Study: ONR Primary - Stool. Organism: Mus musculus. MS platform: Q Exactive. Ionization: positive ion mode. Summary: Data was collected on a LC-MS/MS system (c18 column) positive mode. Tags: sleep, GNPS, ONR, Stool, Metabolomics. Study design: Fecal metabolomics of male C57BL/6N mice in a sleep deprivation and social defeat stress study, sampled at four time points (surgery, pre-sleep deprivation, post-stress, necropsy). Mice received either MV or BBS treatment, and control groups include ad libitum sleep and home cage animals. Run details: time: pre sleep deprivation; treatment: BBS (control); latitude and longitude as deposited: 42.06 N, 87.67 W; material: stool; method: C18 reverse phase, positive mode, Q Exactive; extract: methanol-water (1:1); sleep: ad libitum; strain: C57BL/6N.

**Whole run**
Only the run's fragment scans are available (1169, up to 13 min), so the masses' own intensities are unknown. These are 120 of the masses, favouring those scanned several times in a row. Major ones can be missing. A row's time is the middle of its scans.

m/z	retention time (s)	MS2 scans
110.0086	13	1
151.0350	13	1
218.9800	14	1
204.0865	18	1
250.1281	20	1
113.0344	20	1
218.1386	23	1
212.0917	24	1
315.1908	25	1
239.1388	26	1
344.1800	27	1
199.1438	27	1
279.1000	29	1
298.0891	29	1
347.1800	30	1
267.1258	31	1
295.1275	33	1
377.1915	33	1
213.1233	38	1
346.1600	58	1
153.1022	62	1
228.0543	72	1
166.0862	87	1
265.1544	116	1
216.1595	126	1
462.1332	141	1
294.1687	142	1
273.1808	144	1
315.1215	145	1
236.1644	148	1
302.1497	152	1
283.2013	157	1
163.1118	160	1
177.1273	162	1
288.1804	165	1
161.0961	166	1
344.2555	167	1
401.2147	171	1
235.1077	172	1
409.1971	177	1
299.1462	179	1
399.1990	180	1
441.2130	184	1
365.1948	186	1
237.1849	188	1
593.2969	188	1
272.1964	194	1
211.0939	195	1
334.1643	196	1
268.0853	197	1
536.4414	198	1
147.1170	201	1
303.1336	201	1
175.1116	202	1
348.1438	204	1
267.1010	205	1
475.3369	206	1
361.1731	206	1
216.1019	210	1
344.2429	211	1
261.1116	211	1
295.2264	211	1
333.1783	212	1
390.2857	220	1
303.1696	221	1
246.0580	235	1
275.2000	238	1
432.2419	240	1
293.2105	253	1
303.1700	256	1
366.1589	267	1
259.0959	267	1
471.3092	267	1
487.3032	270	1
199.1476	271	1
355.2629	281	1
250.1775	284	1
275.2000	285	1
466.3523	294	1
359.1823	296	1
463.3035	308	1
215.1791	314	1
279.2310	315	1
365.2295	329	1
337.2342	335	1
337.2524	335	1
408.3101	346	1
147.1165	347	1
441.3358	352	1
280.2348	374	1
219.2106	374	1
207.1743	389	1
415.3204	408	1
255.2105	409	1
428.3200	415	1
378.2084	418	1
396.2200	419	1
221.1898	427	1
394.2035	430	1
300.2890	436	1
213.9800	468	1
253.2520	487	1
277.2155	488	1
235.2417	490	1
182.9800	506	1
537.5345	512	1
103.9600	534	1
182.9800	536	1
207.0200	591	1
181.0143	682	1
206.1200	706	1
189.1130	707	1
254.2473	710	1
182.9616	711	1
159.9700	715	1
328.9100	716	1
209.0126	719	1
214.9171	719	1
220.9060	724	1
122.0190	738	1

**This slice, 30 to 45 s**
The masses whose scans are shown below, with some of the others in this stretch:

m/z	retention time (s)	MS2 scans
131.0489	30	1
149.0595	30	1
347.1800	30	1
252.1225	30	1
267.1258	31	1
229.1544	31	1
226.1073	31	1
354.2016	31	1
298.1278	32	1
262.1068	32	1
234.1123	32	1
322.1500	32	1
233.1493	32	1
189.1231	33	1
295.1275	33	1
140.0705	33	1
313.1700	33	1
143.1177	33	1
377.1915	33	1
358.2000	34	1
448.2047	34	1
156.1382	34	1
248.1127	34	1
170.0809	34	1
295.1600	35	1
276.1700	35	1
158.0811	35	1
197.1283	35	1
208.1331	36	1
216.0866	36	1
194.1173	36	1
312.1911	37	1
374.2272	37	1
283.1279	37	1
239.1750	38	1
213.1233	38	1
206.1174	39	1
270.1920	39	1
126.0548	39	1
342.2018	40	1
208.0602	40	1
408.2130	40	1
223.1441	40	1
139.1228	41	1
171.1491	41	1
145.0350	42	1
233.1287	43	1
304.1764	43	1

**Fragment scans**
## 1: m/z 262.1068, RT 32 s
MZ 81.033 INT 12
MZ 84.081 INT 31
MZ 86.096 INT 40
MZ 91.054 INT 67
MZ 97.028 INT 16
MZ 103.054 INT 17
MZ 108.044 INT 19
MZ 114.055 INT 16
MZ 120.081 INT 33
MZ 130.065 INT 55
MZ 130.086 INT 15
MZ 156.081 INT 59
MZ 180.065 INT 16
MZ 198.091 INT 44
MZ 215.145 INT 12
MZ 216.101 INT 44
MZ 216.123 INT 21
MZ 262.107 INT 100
Composition C14H16NO4+; not identified further. Class: Carboxylic acids and derivatives.
Annotated peaks: 81.033 C5H5O+; 84.081 C5H10N+; 91.054 C7H7+; 97.028 C5H5O2+; 103.054 C8H7+; 108.044 C6H6NO+; 114.055 C5H8NO2+; 120.081 C8H10N+; 130.065 C9H8N+; 130.086 C6H12NO2+; 156.081 C11H10N+; 180.065 C9H10NO3+ loss of C5H6O; 198.091 C13H12NO+ loss of CH2O2 + H2O; 216.101 C13H14NO2+ loss of CH2O2; 262.107 C14H16NO4+ precursor

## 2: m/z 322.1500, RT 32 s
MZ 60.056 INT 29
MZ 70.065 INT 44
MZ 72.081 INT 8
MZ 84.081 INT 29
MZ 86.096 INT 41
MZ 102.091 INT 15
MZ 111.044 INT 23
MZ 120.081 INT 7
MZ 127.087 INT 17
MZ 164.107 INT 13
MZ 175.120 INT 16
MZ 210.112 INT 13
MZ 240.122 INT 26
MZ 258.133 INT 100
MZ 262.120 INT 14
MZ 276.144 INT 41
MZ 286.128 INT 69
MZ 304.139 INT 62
Ion C13H24NO8+, likely [M+H]+ of C13H23NO8; structure open.
Annotated peaks: 70.065 C4H8N+; 72.081 C4H10N+; 84.081 C5H10N+; 86.096 C5H12N+; 102.091 C5H12NO+; 111.044 C6H7O2+; 120.081 C8H10N+; 164.107 C10H14NO+; 210.112 C11H16NO3+; 240.122 C12H18NO4+; 258.133 C12H20NO5+ loss of CH2O2 + H2O; 276.144 C12H22NO6+ loss of CH2O2; 286.128 C13H20NO6+ loss of 2 H2O; 304.139 C13H22NO7+ loss of H2O

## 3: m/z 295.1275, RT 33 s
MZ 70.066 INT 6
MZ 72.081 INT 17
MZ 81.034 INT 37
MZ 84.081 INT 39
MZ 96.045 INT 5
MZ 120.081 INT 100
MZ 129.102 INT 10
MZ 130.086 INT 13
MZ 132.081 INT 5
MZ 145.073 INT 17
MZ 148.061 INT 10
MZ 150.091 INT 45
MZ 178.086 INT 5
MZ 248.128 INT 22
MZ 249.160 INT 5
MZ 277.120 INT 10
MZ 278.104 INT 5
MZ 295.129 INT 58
Tentative composition C14H19N2O5+. Class: Carboxylic acids and derivatives.
Annotated peaks: 70.066 C4H8N+; 72.081 C4H10N+; 81.034 C5H5O+; 84.081 C5H10N+; 96.045 C5H6NO+; 120.081 C8H10N+; 129.102 C6H13N2O+; 130.086 C6H12NO2+; 132.081 C9H10N+; 148.061 C5H10NO4+; 150.091 C9H12NO+; 178.086 C10H12NO2+; 295.129 C14H19N2O5+ precursor

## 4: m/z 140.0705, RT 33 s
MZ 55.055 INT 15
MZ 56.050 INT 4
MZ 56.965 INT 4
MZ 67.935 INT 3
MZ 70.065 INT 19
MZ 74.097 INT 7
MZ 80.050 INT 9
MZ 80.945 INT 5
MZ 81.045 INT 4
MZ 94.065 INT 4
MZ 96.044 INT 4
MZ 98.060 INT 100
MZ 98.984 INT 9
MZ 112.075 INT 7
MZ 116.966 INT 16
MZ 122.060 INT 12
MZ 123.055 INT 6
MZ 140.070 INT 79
Composition C7H10NO2+; not identified further.
Annotated peaks: 55.055 C4H7+ loss of C3H3NO2; 70.065 C4H8N+ loss of C3H2O2; 80.050 C5H6N+ loss of C2H4O2; 94.065 C6H8N+ loss of CH2O2; 96.044 C5H6NO+ loss of C2H4O; 98.060 C5H8NO+ loss of C2H2O; 112.075 C6H10NO+ loss of CO; 122.060 C7H8NO+ loss of H2O; 140.070 C7H10NO2+ precursor

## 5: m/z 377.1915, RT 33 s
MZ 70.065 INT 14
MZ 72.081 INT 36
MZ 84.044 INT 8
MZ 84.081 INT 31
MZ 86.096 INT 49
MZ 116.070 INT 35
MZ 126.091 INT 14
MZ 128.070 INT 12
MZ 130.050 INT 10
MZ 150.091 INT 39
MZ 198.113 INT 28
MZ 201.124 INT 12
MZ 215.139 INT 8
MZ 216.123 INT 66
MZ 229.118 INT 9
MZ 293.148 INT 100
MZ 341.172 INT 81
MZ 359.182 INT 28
Ion C16H29N2O8+, likely [M+H]+ of C16H28N2O8; structure open. Class: Carboxylic acids and derivatives.
Structure candidates for C16H28N2O8 [M+H]+, most likely first: 9% CC(C)C(NCC(=O)C(O)C(O)C(O)CO)C(=O)N1CCCC1C(=O)O (in silico); 5% CC(C)C(NCC1(O)OC(CO)C(O)C1O)C(=O)N1CCCC1C(=O)O (in silico); 86% none of these
Annotated peaks: 70.065 C4H8N+; 72.081 C4H10N+; 84.044 C4H6NO+; 84.081 C5H10N+; 86.096 C5H12N+; 116.070 C5H10NO2+; 126.091 C7H12NO+; 128.070 C6H10NO2+; 130.050 C5H8NO3+; 150.091 C9H12NO+; 198.113 C10H16NO3+; 201.124 C9H17N2O3+; 215.139 C10H19N2O3+; 216.123 C10H18NO4+; 229.118 C10H17N2O4+; 341.172 C16H25N2O6+ loss of 2 H2O; 359.182 C16H27N2O7+ loss of H2O

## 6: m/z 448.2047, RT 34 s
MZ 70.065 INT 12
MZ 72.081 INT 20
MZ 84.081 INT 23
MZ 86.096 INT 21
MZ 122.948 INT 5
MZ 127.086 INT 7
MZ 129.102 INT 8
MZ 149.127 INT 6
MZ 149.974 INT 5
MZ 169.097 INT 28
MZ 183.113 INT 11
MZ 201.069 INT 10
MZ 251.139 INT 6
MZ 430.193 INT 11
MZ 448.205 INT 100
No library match. Candidate ion formulas, none certain: C20H31N3NaO7+, score 0.55. If right, neutral C20H31N3O7, [M+Na]+. Assuming C20H31N3NaO7+: assigned product ions: 430.193 C20H29N3NaO6+, 251.139 C13H19N2O3+, 201.069 C16H9+, 183.113 C9H15N2O2+, 169.097 C8H13N2O2+, 129.102 C6H13N2O+, 127.086 C6H11N2O+, 86.096 C5H12N+, 84.081 C5H10N+, 72.081 C4H10N+, 70.065 C4H8N+.

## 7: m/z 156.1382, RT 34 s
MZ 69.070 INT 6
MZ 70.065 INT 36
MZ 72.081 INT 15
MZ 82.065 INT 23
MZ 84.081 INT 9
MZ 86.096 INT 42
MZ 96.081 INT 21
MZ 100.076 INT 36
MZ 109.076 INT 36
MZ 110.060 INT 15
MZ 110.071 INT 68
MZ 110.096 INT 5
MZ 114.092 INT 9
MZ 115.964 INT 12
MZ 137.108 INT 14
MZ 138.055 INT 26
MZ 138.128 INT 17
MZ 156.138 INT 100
Composition C9H18NO+; not identified further.
Annotated peaks: 69.070 C5H9+ loss of C4H9NO; 70.065 C4H8N+ loss of C5H10O; 72.081 C4H10N+ loss of C5H8O; 82.065 C5H8N+ loss of C4H10O; 84.081 C5H10N+ loss of C4H8O; 86.096 C5H12N+ loss of C4H6O; 96.081 C6H10N+ loss of C3H8O; 100.076 C5H10NO+ loss of C4H8; 110.096 C7H12N+ loss of C2H6O; 114.092 C6H12NO+ loss of C3H6; 138.128 C9H16N+ loss of H2O; 156.138 C9H18NO+ precursor

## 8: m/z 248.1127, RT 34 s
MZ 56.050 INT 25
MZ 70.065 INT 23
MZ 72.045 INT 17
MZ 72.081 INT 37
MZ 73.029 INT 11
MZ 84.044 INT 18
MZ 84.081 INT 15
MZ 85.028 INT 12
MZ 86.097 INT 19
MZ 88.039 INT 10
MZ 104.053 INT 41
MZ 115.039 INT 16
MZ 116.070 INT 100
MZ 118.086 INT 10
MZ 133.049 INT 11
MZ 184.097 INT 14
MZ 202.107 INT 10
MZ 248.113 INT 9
Ion C10H18NO6+, likely [M+H]+ of C10H17NO6; structure open.
Structure candidates for C10H17NO6 [M+H]+, most likely first: 11% O=C(O)C1CCCN1C1OCC(O)C(O)C1O; 7% O=C(O)C1CCCN1C1OC(CO)C(O)C1O (in silico); 5% O=C(OC1C(CO)OC(O)C1O)C1CCCN1; 77% none of these
Annotated peaks: 56.050 C3H6N+; 70.065 C4H8N+; 72.045 C3H6NO+; 72.081 C4H10N+; 73.029 C3H5O2+; 84.044 C4H6NO+; 84.081 C5H10N+; 85.028 C4H5O2+; 86.097 C5H12N+; 88.039 C3H6NO2+; 115.039 C5H7O3+; 116.070 C5H10NO2+; 118.086 C5H12NO2+; 133.049 C5H9O4+; 184.097 C9H14NO3+ loss of CH2O2 + H2O; 202.107 C9H16NO4+ loss of CH2O2; 248.113 C10H18NO6+ precursor

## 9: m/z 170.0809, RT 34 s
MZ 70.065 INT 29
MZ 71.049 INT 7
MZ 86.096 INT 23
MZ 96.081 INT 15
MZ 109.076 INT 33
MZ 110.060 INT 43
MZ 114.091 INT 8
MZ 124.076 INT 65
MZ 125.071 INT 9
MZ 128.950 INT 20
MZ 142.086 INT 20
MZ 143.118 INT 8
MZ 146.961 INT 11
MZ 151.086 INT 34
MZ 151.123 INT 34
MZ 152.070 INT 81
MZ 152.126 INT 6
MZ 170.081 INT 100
Ion C8H12NO3+, likely [M+H]+ of C8H11NO3; structure open.
Annotated peaks: 70.065 C4H8N+; 71.049 C4H7O+ loss of C4H5NO2; 86.096 C5H12N+ loss of C3O3; 96.081 C6H10N+ loss of C2H2O3; 110.060 C6H8NO+ loss of C2H4O2; 114.091 C6H12NO+ loss of C2O2; 124.076 C7H10NO+ loss of CH2O2; 142.086 C7H12NO2+ loss of CO; 152.070 C8H10NO2+ loss of H2O; 170.081 C8H12NO3+ precursor

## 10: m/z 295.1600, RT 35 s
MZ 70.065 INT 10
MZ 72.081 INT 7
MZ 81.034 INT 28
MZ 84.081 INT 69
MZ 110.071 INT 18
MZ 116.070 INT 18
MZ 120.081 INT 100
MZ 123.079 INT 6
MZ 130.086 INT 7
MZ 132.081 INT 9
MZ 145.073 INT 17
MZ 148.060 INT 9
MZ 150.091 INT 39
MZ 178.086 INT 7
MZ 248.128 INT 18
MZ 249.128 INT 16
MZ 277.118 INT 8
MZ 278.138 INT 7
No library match. Candidate ion formulas, none certain: C10H23N4O6+, score 0.10. By mass alone: 150.091 C9H12NO+, 132.081 C9H10N+, 130.086 C6H12NO2+, 120.081 C8H10N+, 116.070 C5H10NO2+, 110.071 C5H8N3+, 84.081 C5H10N+, 81.034 C5H5O+, 72.081 C4H10N+, 70.065 C4H8N+. Often a marker: 120.081 (phenylalanine immonium), 110.071 (histidine immonium), 84.081 (lysine or pipecolate immonium); isomers are possible.

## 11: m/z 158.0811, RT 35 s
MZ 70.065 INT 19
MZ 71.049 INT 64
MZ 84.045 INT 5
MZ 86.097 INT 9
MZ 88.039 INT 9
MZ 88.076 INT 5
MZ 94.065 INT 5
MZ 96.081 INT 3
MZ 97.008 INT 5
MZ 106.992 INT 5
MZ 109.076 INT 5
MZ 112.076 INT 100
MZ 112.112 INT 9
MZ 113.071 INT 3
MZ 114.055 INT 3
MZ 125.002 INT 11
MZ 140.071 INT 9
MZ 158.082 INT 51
Ion C7H12NO3+, likely [M+H]+ of C7H11NO3; structure open.
Annotated peaks: 70.065 C4H8N+ loss of C3H4O3; 71.049 C4H7O+ loss of C3H5NO2; 84.045 C4H6NO+ loss of C3H6O2; 86.097 C5H12N+ loss of C2O3; 88.039 C3H6NO2+ loss of C4H6O; 88.076 C4H10NO+ loss of C3H2O2; 94.065 C6H8N+ loss of CH2O2 + H2O; 112.076 C6H10NO+ loss of CH2O2; 140.071 C7H10NO2+ loss of H2O; 158.082 C7H12NO3+ precursor

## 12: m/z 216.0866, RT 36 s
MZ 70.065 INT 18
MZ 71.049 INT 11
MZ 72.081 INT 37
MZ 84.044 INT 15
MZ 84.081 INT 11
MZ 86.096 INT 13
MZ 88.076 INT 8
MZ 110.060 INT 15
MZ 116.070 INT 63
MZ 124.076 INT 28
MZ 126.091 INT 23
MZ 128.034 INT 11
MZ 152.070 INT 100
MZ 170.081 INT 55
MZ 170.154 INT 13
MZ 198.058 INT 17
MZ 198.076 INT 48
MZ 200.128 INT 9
Ion C9H14NO5+, likely [M+H]+ of C9H13NO5; structure open. Class: Carboxylic acids and derivatives.
Annotated peaks: 70.065 C4H8N+; 71.049 C4H7O+; 72.081 C4H10N+; 84.044 C4H6NO+; 84.081 C5H10N+; 86.096 C5H12N+; 88.076 C4H10NO+; 110.060 C6H8NO+; 116.070 C5H10NO2+; 124.076 C7H10NO+ loss of C2H4O4; 126.091 C7H12NO+ loss of C2H2O4; 128.034 C5H6NO3+ loss of C4H8O2; 152.070 C8H10NO2+ loss of CH2O2 + H2O; 170.081 C8H12NO3+ loss of CH2O2; 198.076 C9H12NO4+ loss of H2O

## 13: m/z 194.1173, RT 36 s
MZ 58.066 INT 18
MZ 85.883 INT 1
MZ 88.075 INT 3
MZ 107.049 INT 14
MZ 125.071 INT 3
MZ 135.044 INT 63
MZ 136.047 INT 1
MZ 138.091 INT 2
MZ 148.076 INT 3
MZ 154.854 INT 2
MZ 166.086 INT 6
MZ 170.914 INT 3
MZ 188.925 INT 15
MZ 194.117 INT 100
Tentatively (4-carboxyphenyl)methyl-trimethylazanium, C[N+](C)(C)Cc1ccc(C(=O)O)cc1 or a related isomer (C11H16NO2, [M]+).
Structure candidates for C11H16NO2 [M]+, most likely first: 48% (4-carboxyphenyl)methyl-trimethylazanium, C[N+](C)(C)Cc1ccc(C(=O)O)cc1; 6% (3-carboxyphenyl)methyl-trimethylazanium, C[N+](C)(C)Cc1cccc(C(=O)O)c1; 46% none of these
Annotated peaks: 58.066 C3H8N+; 88.075 C4H10NO+; 107.049 C7H7O+ loss of C4H9NO; 135.044 C8H7O2+ loss of C3H9N; 148.076 C9H10NO+ loss of C2H6O; 166.086 C9H12NO2+ loss of C2H4; 194.117 C11H16NO2+ precursor

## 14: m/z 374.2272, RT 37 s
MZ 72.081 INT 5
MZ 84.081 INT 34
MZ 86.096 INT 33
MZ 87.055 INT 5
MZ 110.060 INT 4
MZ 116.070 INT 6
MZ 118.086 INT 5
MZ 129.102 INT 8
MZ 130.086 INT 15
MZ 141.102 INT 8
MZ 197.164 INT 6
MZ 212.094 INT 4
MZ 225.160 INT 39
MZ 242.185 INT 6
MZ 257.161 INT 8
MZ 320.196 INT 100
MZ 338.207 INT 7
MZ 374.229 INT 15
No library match. Candidate ion formulas, none certain: C17H32N3O6+, score 0.25. Neutral losses: 3 H2O to 320.196. By mass alone: 141.102 C7H13N2O+, 130.086 C6H12NO2+, 129.102 C6H13N2O+, 116.070 C5H10NO2+, 86.096 C5H12N+, 84.081 C5H10N+. Often a marker: 86.096 (leucine or isoleucine immonium), 84.081 (lysine or pipecolate immonium); isomers are possible.

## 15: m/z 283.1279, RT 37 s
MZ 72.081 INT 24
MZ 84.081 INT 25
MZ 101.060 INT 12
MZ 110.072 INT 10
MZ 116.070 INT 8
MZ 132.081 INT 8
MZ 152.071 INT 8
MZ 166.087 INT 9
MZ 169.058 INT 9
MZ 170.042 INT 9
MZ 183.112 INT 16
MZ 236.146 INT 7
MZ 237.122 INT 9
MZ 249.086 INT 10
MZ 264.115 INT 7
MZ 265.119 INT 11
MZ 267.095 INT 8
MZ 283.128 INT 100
Tentative composition C13H19N2O5+. This scan alone may not settle the call.
Annotated peaks: 72.081 C4H10N+; 84.081 C5H10N+; 101.060 C5H9O2+; 116.070 C5H10NO2+; 132.081 C9H10N+; 152.071 C8H10NO2+; 166.087 C9H12NO2+; 183.112 C9H15N2O2+; 249.086 C12H13N2O4+; 265.119 C13H17N2O4+ loss of H2O; 283.128 C13H19N2O5+ precursor

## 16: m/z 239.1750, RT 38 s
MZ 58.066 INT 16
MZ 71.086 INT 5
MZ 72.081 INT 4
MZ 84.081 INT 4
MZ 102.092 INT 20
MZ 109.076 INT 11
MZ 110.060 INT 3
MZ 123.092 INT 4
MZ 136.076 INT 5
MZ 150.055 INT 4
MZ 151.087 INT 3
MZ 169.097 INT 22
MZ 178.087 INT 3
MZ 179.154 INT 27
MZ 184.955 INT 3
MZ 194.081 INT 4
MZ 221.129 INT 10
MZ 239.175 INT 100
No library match. Candidate ion formulas, none certain: C13H23N2O2+, score 0.36. Neutral losses: C2H4O2 to 179.154. By mass alone: 151.087 C8H11N2O+, 136.076 C8H10NO+, 123.092 C7H11N2+, 110.060 C6H8NO+, 109.076 C6H9N2+, 102.092 C5H12NO+, 84.081 C5H10N+, 72.081 C4H10N+, 71.086 C5H11+, 58.066 C3H8N+. Often a marker: 136.076 (tyrosine immonium), 84.081 (lysine or pipecolate immonium); isomers are possible.

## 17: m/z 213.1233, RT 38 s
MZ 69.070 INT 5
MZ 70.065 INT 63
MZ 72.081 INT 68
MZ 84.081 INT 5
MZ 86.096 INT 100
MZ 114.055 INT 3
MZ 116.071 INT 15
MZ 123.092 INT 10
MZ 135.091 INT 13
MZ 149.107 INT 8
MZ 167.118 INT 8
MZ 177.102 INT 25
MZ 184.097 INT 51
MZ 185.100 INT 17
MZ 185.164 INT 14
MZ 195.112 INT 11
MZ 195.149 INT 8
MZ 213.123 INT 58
Composition C10H17N2O3+; not identified further.
Annotated peaks: 69.070 C5H9+; 70.065 C4H8N+; 72.081 C4H10N+; 84.081 C5H10N+; 86.096 C5H12N+; 116.071 C5H10NO2+ loss of C5H7NO; 123.092 C7H11N2+ loss of C3H6O3; 135.091 C8H11N2+ loss of C2H6O3; 149.107 C9H13N2+ loss of CH2O2 + H2O; 167.118 C9H15N2O+ loss of CH2O2; 177.102 C10H13N2O+ loss of 2 H2O; 184.097 C9H14NO3+ loss of CH3N; 195.112 C10H15N2O2+ loss of H2O; 213.123 C10H17N2O3+ precursor

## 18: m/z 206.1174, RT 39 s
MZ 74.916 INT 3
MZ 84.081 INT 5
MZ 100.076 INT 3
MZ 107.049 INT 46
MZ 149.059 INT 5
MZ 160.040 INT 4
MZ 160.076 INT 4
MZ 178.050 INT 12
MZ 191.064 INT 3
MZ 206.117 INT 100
Ion C12H16NO2+, likely [M+H]+ of C12H15NO2; structure open.
Structure candidates, most likely first: 43% N-cyclopropyl-3-(4-hydroxyphenyl)propanamide, O=C(CCc1ccc(O)cc1)NC1CC1 as [M+H]+; 3% O=C(CCc1ccc(O)cc1)NCCCO as [M+H-H2O]+ (in silico); 54% none of these
Annotated peaks: 84.081 C5H10N+; 100.076 C5H10NO+; 107.049 C7H7O+ loss of C5H9NO; 149.059 C9H9O2+ loss of C3H7N; 160.076 C10H10NO+ loss of C2H6O; 206.117 C12H16NO2+ precursor

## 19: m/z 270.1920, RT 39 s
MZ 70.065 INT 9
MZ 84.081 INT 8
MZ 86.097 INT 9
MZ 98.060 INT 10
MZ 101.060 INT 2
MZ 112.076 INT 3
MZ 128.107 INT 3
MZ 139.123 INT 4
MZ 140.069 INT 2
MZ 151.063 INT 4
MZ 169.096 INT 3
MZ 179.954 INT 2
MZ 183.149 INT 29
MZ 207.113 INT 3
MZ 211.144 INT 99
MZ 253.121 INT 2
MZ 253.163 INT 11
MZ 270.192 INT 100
Tentatively cyclo(L-Leu-Arg), CC(C)CC1NC(=O)C(CCCNC(=N)N)NC1=O or a related isomer (C12H23N5O2, [M+H]+). Class: Carboxylic acids and derivatives.
Structure candidates for C12H23N5O2 [M+H]+, most likely first: 44% cyclo(L-Leu-Arg), CC(C)CC1NC(=O)C(CCCNC(=N)N)NC1=O; 7% CCC(C)C1NC(=O)C(CCCNC(=N)N)NC1=O (in silico); 49% none of these
Annotated peaks: 70.065 C4H8N+; 84.081 C5H10N+; 86.097 C5H12N+; 98.060 C5H8NO+; 139.123 C8H15N2+; 183.149 C10H19N2O+ loss of C2H5N3O; 211.144 C11H19N2O2+ loss of CH5N3; 270.192 C12H24N5O2+ precursor

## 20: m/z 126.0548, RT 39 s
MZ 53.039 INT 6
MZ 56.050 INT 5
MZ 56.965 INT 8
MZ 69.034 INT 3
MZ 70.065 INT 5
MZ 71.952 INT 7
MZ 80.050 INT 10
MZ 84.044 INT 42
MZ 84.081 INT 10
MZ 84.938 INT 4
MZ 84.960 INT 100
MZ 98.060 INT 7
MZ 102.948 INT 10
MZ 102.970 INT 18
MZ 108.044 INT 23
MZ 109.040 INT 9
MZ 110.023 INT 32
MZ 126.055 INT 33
Composition C6H8NO2+; not identified further. This scan alone may not settle the call.

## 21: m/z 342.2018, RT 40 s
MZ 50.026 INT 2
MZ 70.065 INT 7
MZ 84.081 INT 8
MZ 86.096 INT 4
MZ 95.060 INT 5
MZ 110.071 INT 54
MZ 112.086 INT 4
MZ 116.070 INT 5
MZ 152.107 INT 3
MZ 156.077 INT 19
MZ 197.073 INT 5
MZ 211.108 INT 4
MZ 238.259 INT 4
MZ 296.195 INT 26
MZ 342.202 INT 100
Ion C16H28N3O5+, likely [M+H]+ of C16H27N3O5; structure open. Class: Carboxylic acids and derivatives.
Structure candidates for C16H27N3O5 [M+H]+, most likely first: 16% O=C(CC(O)CCCCCCCO)NC(Cc1cnc[nH]1)C(=O)O (in silico); 84% none of these
Annotated peaks: 70.065 C4H8N+; 84.081 C5H10N+; 86.096 C5H12N+; 95.060 C5H7N2+; 110.071 C5H8N3+; 112.086 C5H10N3+; 116.070 C5H10NO2+; 152.107 C9H14NO+; 156.077 C6H10N3O2+; 211.108 C10H15N2O3+; 342.202 C16H28N3O5+ precursor

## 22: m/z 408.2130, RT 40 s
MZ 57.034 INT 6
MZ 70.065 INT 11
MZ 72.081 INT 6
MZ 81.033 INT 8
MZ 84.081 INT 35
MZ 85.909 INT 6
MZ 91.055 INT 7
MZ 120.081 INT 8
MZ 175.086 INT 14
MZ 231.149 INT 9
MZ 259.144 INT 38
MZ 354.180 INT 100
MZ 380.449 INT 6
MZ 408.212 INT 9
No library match. Candidate ion formulas, none certain: C16H36NNaO7P+, score 0.66; C20H30N3O6+, score 0.13. If right, neutral C16H36NO7P, [M+Na]+. Assuming C16H36NNaO7P+: assigned ions: 259.144 C11H25NaO3P+, 120.081 C8H10N+, 91.055 C7H7+, 84.081 C5H10N+, 81.033 C5H5O+, 72.081 C4H10N+, 70.065 C4H8N+, 57.034 C3H5O+.

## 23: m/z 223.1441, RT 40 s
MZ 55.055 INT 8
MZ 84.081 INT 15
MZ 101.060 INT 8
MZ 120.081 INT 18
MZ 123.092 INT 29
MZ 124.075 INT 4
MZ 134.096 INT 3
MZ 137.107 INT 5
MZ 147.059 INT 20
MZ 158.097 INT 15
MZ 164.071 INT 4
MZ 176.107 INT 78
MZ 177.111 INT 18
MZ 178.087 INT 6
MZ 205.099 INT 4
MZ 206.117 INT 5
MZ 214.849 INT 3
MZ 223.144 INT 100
Comes out with scan 18, and together they fit one molecule, C12H15NO2, as [M+H]+ there and [M+NH4]+ here. So this ion is probably C12H19N2O2+.
Annotated peaks: 55.055 C4H7+; 84.081 C5H10N+; 101.060 C5H9O2+; 120.081 C8H10N+; 123.092 C7H11N2+; 124.075 C7H10NO+ loss of C5H9NO; 134.096 C9H12N+ loss of C3H7NO2; 137.107 C8H13N2+ loss of C4H6O2; 158.097 C11H12N+; 164.071 C9H10NO2+ loss of C3H9N; 176.107 C11H14NO+ loss of CH5NO; 206.117 C12H16NO2+ loss of NH3; 223.144 C12H19N2O2+ precursor

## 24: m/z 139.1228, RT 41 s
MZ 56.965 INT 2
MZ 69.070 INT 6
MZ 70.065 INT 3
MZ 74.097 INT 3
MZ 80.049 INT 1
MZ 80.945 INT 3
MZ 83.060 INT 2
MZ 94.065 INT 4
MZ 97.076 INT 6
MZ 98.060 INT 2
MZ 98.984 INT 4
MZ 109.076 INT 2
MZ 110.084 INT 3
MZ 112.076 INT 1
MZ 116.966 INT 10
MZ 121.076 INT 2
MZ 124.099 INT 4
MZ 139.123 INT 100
Composition C8H15N2+; not identified further. Another ion of the same compound would help confirm this.
Annotated peaks: 69.070 C5H9+ loss of C3H6N2; 70.065 C4H8N+ loss of C4H7N; 74.097 C4H12N+ loss of C4H3N; 80.049 C5H6N+ loss of C3H9N; 83.060 C4H7N2+ loss of C4H8; 94.065 C6H8N+ loss of C2H7N; 97.076 C5H9N2+ loss of C3H6; 109.076 C6H9N2+ loss of C2H6; 139.123 C8H15N2+ precursor

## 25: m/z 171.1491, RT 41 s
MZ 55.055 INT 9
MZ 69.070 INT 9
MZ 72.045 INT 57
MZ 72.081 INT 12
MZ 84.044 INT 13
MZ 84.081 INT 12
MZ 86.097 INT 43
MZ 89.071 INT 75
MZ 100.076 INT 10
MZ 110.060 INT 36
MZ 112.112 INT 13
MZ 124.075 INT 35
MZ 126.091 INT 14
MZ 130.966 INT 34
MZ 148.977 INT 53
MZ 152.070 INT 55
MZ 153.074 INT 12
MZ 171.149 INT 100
Ion C9H19N2O+, likely [M+H]+ of C9H18N2O; structure open.
Annotated peaks: 55.055 C4H7+; 69.070 C5H9+; 72.045 C3H6NO+ loss of C6H13N; 72.081 C4H10N+ loss of C5H9NO; 84.044 C4H6NO+ loss of C5H13N; 84.081 C5H10N+ loss of C4H9NO; 86.097 C5H12N+ loss of C4H7NO; 89.071 C3H9N2O+ loss of C6H10; 100.076 C5H10NO+ loss of C4H9N; 112.112 C7H14N+ loss of C2H5NO; 126.091 C7H12NO+ loss of C2H7N; 171.149 C9H19N2O+ precursor

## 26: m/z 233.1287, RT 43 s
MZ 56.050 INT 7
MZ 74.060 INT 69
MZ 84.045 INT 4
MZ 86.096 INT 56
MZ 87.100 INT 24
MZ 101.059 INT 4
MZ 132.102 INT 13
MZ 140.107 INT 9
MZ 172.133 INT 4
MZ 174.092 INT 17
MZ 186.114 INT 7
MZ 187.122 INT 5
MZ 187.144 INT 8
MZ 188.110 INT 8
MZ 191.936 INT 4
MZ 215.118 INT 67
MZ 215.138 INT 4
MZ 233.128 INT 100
Tentative composition C13H17N2O2+. This scan alone may not settle the call.
Annotated peaks: 56.050 C3H6N+; 74.060 C3H8NO+; 84.045 C4H6NO+; 86.096 C5H12N+; 101.059 C5H9O2+; 140.107 C8H14NO+ loss of C5H3NO; 174.092 C11H12NO+ loss of C2H5NO; 187.122 C12H15N2+ loss of CH2O2; 215.118 C13H15N2O+ loss of H2O; 233.128 C13H17N2O2+ precursor

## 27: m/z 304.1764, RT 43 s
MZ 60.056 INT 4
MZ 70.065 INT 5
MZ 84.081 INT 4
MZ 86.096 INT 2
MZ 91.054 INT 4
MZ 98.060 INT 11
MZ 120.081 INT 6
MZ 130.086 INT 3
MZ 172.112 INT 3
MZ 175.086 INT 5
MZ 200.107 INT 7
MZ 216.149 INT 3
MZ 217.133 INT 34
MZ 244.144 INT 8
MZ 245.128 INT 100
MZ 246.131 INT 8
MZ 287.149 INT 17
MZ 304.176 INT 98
Likely N=C(N)NCCCC1NC(=O)C(Cc2ccccc2)NC1=O or a close isomer (C15H21N5O2, [M+H]+).
Annotated peaks: 70.065 C4H8N+; 84.081 C5H10N+; 98.060 C5H8NO+; 120.081 C8H10N+; 175.086 C10H11N2O+; 200.107 C13H14NO+; 217.133 C13H17N2O+ loss of C2H5N3O; 244.144 C14H18N3O+ loss of CH4N2O; 245.128 C14H17N2O2+ loss of CH5N3; 287.149 C15H19N4O2+ loss of NH3; 304.176 C15H22N5O2+ precursor

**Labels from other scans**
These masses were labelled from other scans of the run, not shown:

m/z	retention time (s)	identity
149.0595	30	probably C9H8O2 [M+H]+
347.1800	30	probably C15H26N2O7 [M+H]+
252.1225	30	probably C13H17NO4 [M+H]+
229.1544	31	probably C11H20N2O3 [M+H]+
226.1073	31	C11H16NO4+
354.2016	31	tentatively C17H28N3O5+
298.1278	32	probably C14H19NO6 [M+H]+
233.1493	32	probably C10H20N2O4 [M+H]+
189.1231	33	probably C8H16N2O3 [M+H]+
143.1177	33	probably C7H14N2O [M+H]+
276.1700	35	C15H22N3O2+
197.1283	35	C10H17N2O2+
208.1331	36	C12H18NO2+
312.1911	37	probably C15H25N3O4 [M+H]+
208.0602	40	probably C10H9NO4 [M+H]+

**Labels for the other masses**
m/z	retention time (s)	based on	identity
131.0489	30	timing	probably [M+H-H2O]+ of the molecule that gives 149.0595 (C9H8O2)
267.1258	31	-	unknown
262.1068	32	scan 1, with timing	probably [M+H-2H2O]+ of the molecule that gives 298.1278 (C14H19NO6)
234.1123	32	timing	probably [M+H-H2O]+ of the molecule that gives 252.1225 (C13H17NO4)
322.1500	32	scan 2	probably C13H23NO8 [M+H]+
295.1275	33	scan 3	tentatively C14H19N2O5+
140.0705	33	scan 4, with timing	probably [M+H-H2O]+ of the molecule that gives 158.0811 (C7H11NO3)
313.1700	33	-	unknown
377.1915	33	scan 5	probably C16H28N2O8 [M+H]+
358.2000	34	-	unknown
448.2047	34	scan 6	unknown
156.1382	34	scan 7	C9H18NO+
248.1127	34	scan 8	probably C10H17NO6 [M+H]+
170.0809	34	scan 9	probably C8H11NO3 [M+H]+
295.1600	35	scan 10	unknown
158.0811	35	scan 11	probably C7H11NO3 [M+H]+
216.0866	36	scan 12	probably C9H13NO5 [M+H]+
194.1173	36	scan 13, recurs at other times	tentatively (4-carboxyphenyl)methyl-trimethylazanium or an isomer, C11H16NO2 [M]+, usually a lab contaminant (perhaps background, or a peak's tail)
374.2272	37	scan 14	unknown
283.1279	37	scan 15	tentatively C13H19N2O5+
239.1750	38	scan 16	unknown
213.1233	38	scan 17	C10H17N2O3+
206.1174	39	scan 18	probably C12H15NO2 [M+H]+
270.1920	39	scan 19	tentatively cyclo(L-Leu-Arg) or an isomer, C12H23N5O2 [M+H]+
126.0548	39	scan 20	probably C6H8NO2+
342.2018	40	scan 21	probably C16H27N3O5 [M+H]+
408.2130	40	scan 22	unknown
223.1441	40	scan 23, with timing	probably [M+NH4]+ of the molecule that gives 206.1174 (C12H15NO2)
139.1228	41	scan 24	probably C8H15N2+
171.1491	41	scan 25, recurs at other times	probably C9H18N2O [M+H]+ (perhaps background, or a peak's tail)
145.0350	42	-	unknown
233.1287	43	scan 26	tentatively C13H17N2O2+
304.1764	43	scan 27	likely N=C(N)NCCCC1NC(=O)C(Cc2ccccc2)NC1=O or an isomer, C15H21N5O2 [M+H]+

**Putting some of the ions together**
- At 30 s, 2 masses probably come from one molecule, C9H8O2: 149.0595 [M+H]+ and 131.0489 [M+H-H2O]+.
- At 30 s, 2 masses probably come from one molecule, C13H17NO4: 252.1225 [M+H]+ and 234.1123 [M+H-H2O]+.
- At 32 s, 2 masses probably come from one molecule, C14H19NO6: 298.1278 [M+H]+ and 262.1068 [M+H-2H2O]+.
- At 35 s, 2 masses probably come from one molecule, C7H11NO3: 158.0811 [M+H]+ and 140.0705 [M+H-H2O]+.
- At 39 s, 2 masses probably come from one molecule, C12H15NO2: 206.1174 [M+H]+ and 223.1441 [M+NH4]+.